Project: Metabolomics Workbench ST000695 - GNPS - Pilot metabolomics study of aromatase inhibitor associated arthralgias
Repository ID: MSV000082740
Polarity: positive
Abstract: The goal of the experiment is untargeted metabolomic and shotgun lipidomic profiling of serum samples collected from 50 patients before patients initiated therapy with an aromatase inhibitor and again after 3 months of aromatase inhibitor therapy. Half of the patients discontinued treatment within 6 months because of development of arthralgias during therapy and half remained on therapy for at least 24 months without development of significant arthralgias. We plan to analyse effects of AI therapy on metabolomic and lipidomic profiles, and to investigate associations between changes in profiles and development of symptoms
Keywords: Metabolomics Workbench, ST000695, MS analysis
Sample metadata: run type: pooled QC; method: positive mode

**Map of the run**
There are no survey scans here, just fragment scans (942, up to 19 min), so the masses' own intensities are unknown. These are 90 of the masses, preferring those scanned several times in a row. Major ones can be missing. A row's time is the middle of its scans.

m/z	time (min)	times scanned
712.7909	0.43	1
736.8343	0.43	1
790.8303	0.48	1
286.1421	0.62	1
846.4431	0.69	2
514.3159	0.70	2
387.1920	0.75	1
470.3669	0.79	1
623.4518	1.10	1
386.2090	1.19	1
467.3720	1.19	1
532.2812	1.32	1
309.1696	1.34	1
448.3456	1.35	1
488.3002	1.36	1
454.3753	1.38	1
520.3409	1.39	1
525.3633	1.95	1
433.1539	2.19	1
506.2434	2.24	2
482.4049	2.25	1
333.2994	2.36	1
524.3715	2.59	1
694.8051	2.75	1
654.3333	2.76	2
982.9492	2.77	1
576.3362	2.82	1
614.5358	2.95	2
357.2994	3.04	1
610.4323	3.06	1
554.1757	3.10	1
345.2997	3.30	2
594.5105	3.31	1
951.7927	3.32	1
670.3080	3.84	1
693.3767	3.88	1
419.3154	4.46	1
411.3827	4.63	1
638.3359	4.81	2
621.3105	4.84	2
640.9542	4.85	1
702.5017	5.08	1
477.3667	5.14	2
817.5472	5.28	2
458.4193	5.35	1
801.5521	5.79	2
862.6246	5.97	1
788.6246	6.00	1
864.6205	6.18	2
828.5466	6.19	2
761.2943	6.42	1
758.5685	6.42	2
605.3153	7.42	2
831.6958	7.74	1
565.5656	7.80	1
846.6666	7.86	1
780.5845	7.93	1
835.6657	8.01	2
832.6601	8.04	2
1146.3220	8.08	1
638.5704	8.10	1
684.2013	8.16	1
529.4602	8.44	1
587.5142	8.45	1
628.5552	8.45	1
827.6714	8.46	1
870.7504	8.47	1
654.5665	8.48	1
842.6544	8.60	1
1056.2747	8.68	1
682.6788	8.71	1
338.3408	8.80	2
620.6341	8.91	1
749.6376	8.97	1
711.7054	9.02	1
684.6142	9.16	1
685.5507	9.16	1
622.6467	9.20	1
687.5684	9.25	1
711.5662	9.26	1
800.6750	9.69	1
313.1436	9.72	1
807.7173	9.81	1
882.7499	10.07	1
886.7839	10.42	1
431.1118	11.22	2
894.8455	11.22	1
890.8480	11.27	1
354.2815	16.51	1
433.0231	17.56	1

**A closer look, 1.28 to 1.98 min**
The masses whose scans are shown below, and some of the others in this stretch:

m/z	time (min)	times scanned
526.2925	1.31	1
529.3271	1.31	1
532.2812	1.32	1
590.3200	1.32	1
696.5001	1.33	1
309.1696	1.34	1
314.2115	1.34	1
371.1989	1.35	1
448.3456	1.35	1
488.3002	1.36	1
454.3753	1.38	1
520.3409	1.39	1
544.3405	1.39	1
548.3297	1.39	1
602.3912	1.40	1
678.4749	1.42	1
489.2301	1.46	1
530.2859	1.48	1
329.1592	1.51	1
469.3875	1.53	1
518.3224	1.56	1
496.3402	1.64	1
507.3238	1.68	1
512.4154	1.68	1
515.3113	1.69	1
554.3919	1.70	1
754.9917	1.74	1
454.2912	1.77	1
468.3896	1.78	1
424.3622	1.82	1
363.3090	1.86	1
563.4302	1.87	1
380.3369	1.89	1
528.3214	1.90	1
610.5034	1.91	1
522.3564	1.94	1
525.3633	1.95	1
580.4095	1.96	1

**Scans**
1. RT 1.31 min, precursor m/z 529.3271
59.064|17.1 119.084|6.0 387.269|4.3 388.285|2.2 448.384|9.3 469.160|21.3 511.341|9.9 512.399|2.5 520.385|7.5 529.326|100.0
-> Ion formula probably C30H45N2O6+. Another ion of the same compound would help confirm this.

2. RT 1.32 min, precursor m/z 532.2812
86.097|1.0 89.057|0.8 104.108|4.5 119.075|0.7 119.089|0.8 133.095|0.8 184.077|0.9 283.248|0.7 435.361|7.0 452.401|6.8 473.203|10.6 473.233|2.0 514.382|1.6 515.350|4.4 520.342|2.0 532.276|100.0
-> Low-mass fragments fit 104.108 C5H14NO+, 86.097 C5H12N+.

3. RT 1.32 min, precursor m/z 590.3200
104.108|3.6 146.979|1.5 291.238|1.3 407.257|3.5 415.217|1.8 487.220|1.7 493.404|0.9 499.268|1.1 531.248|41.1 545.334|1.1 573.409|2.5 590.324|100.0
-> Probably LPC 22:6, C30H50NO7P, as [M+Na]+. Estimated probability 0.73.
Annotated peaks: 104.108: C5H14NO+; 531.248: C27H41NaO7P+ loss of C3H9N; 590.324: C30H50NNaO7P+ (precursor)

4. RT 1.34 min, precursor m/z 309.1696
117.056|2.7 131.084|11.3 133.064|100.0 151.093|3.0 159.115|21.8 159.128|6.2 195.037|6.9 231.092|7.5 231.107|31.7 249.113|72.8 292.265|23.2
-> Ion formula probably C17H25O5+. A better scan would help confirm this.

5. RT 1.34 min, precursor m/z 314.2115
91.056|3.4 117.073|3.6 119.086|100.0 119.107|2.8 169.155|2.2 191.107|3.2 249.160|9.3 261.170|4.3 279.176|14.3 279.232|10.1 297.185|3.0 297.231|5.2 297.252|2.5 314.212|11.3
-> Losses from the precursor: H2O + NH3 to 279.176. Ranked ion formulas (unconfirmed): C20H28NO2+ 0.61. If right, neutral C20H27NO2, [M+H]+. Assuming C20H28NO2+: peaks explained: 279.176 C20H23O+, 119.086 C9H11+.

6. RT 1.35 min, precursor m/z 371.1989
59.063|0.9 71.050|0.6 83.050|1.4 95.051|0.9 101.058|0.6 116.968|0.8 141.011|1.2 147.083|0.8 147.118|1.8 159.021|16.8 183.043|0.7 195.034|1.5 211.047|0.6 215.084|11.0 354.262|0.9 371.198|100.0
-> Likely metal adduct ion. Estimated probability 0.51.

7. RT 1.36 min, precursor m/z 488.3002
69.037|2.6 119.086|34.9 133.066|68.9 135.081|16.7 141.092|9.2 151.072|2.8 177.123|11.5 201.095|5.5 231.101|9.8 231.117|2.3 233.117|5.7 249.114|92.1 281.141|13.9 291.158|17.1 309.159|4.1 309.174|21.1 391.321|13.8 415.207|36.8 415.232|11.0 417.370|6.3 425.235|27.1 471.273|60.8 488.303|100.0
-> Ion formula probably C28H42NO6+. Estimated probability 0.89.
Annotated peaks: 119.086: C9H11+; 133.066: C9H9O+; 135.081: C9H11O+; 141.092: C8H13O2+; 231.101: C14H15O3+; 233.117: C14H17O3+; 249.114: C14H17O4+; 281.141: C15H21O5+; 291.158: C17H23O4+; 309.174: C20H23NO2+•; 425.235: C26H33O5+; 471.273: C28H39O6+ loss of NH3; 488.303: C28H42NO6+ (precursor)

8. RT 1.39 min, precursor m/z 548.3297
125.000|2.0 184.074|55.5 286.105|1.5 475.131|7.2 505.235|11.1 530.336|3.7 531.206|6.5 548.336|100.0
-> Ion formula probably C27H51NO8P+. Estimated probability 0.82.
Annotated peaks: 184.074: C5H15NO4P+; 548.336: C27H51NO8P+ (precursor)

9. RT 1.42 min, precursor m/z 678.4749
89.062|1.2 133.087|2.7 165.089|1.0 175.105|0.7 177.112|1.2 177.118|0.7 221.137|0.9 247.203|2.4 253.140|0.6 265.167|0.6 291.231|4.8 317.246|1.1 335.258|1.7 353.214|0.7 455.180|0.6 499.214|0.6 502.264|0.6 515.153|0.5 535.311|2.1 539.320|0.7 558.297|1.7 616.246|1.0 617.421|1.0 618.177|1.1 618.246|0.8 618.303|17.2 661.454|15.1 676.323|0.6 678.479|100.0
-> The ion is C35H68NO11+. Estimated probability 0.95.
Annotated peaks: 133.087: C6H13O3+; 177.112: C8H17O4+; 291.231: C19H31O2+; 335.258: C21H35O3+; 535.311: C26H47O11+; 661.454: C35H65O11+ loss of NH3; 678.479: C35H68NO11+ (precursor)

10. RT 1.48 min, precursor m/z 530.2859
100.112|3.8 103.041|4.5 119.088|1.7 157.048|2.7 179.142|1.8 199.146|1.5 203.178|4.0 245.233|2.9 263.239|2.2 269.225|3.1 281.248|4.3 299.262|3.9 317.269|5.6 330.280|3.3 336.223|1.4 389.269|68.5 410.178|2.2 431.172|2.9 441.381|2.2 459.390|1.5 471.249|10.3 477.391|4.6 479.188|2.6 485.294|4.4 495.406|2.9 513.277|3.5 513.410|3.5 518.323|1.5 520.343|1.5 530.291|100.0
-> Ion formula probably C26H45NO8P+. Estimated probability 0.67.
Annotated peaks: 100.112: C6H14N+; 281.248: C18H33O2+; 317.269: C18H37O4+; 330.280: C22H36NO+; 389.269: C24H37O4+; 471.249: C24H40O7P+ loss of C2H5NO; 530.291: C26H45NO8P+ (precursor)

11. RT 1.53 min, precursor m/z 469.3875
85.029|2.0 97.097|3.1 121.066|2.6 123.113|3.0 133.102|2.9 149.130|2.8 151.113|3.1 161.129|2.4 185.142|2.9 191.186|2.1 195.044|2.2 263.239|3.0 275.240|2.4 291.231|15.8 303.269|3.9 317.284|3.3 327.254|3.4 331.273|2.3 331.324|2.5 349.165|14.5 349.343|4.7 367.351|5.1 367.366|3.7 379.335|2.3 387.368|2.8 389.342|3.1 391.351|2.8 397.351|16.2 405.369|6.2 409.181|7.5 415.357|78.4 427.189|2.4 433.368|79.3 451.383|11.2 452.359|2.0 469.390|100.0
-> Losses from the precursor: 2 H2O to 433.368, 3 H2O to 415.357.

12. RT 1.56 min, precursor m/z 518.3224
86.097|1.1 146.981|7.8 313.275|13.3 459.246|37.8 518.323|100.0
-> The ion is C24H50NNaO7P+.

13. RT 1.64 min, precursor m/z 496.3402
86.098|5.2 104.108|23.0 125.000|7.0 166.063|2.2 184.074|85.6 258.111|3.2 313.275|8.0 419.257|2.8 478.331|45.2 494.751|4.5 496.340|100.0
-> Level 3: LPC 16:0 | C24H50NO7P | [M+H]+.
Annotated peaks: 104.108: C5H14NO+; 125.000: C2H6O4P+; 184.074: C5H15NO4P+; 313.275: C19H37O3+; 478.331: C24H49NO6P+ loss of H2O; 496.340: C24H51NO7P+ (precursor)

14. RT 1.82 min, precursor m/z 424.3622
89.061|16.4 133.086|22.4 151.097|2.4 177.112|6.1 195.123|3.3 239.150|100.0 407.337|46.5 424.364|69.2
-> Likely Laureth-5, CCCCCCCCCCCCOCCOCCOCCOCCOCCO or a close isomer (C22H46O6, [M+NH4]+). Estimated probability 0.78. Likely class: Organooxygen compounds.
Annotated peaks: 239.150: C10H23O6+; 407.337: C22H47O6+ loss of NH3; 424.364: C22H50NO6+ (precursor)

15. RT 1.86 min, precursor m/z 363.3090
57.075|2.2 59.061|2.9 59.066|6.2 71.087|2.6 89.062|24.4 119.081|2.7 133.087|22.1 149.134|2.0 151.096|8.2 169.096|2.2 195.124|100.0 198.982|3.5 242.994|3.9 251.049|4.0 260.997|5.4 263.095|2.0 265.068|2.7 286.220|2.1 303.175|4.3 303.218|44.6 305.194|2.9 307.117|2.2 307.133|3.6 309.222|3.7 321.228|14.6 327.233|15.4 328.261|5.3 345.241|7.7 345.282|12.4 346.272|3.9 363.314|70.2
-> Likely formula C20H42O5 ([M+H]+, ion C20H43O5+). Estimated probability 0.89. Likely class: Organooxygen compounds.
Annotated peaks: 151.096: C6H15O4+; 195.124: C8H19O5+; 363.314: C20H43O5+ (precursor)
Ranked candidates for C20H42O5 [M+H]+: 3,6,9,12-Tetraoxatetracosan-1-ol, CCCCCCCCCCCCOCCOCCOCCOCCO 0.48; something else 0.52

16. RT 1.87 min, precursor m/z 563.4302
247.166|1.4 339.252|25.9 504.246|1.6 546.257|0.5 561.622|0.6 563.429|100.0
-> Ion formula probably C32H60NaO6+. Estimated probability 0.69.

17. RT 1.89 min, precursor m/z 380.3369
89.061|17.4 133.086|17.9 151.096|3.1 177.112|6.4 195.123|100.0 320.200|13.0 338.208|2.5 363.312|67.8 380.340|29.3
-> Comes out with scan 15, and the two masses fit one molecule, C20H42O5, as [M+H]+ there and [M+NH4]+ here. Likely 3,6,9,12-Tetraoxatetracosan-1-ol, CCCCCCCCCCCCOCCOCCOCCOCCO or a close isomer (C20H42O5, [M+NH4]+). Estimated probability 0.79. Likely class: Organooxygen compounds.
Annotated peaks: 195.123: C8H19O5+; 363.312: C20H43O5+ loss of NH3; 380.340: C20H46NO5+ (precursor)

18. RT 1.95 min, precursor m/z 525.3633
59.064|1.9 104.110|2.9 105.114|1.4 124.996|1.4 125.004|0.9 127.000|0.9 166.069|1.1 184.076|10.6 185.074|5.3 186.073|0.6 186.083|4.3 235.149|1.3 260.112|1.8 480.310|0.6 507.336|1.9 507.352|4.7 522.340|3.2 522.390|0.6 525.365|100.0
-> Losses from the precursor: H2O to 507.352. Low-mass fragments fit 105.114 C3H13N4+.

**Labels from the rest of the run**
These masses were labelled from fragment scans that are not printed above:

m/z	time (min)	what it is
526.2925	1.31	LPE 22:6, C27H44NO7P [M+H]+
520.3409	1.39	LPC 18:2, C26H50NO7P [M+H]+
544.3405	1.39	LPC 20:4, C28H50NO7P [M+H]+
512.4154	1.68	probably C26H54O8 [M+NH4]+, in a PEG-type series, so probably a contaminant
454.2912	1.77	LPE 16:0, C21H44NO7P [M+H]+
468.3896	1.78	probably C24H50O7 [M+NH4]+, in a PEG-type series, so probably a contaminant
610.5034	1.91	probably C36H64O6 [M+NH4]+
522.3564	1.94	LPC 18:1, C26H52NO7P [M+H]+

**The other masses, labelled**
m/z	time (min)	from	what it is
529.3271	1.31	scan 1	tentatively C30H45N2O6+
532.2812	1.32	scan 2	unlabelled
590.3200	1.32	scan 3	likely LPC 22:6, C30H50NO7P [M+Na]+
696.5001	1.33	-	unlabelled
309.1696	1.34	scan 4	tentatively C17H25O5+
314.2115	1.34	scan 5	unlabelled
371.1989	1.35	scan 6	probably a metal adduct ion
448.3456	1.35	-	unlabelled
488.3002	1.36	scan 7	tentatively C28H42NO6+
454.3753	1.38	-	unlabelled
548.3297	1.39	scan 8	tentatively C27H51NO8P+
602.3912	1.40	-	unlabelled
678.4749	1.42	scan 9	C35H68NO11+
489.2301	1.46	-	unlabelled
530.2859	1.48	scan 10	tentatively C26H45NO8P+
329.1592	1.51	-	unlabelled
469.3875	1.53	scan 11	unlabelled
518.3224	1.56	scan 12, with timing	probably [M+Na]+ of the molecule that gives 496.3402 (LPC 16:0)
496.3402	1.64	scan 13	LPC 16:0, C24H50NO7P [M+H]+
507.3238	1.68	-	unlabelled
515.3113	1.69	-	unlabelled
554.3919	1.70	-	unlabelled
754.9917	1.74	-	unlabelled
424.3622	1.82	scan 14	likely Laureth-5 or an isomer, C22H46O6 [M+NH4]+, usually a lab contaminant
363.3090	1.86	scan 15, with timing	probably [M+H]+ of the molecule that gives 380.3369 (likely 3,6,9,12-Tetraoxatetracosan-1-ol or an isomer), usually a lab contaminant
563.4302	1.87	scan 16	tentatively C32H60NaO6+
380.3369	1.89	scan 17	likely 3,6,9,12-Tetraoxatetracosan-1-ol or an isomer, C20H42O5 [M+NH4]+, usually a lab contaminant
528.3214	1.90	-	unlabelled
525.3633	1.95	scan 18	unlabelled
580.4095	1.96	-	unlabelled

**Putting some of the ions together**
- At 1.64 min, 2 masses probably come from one molecule, LPC 16:0 (C24H50NO7P): 496.3402 [M+H]+ and 518.3224 [M+Na]+.
- At 1.89 min, 2 masses probably come from one molecule, likely 3,6,9,12-Tetraoxatetracosan-1-ol or an isomer (C20H42O5), usually a lab contaminant: 380.3369 [M+NH4]+ and 363.3090 [M+H]+.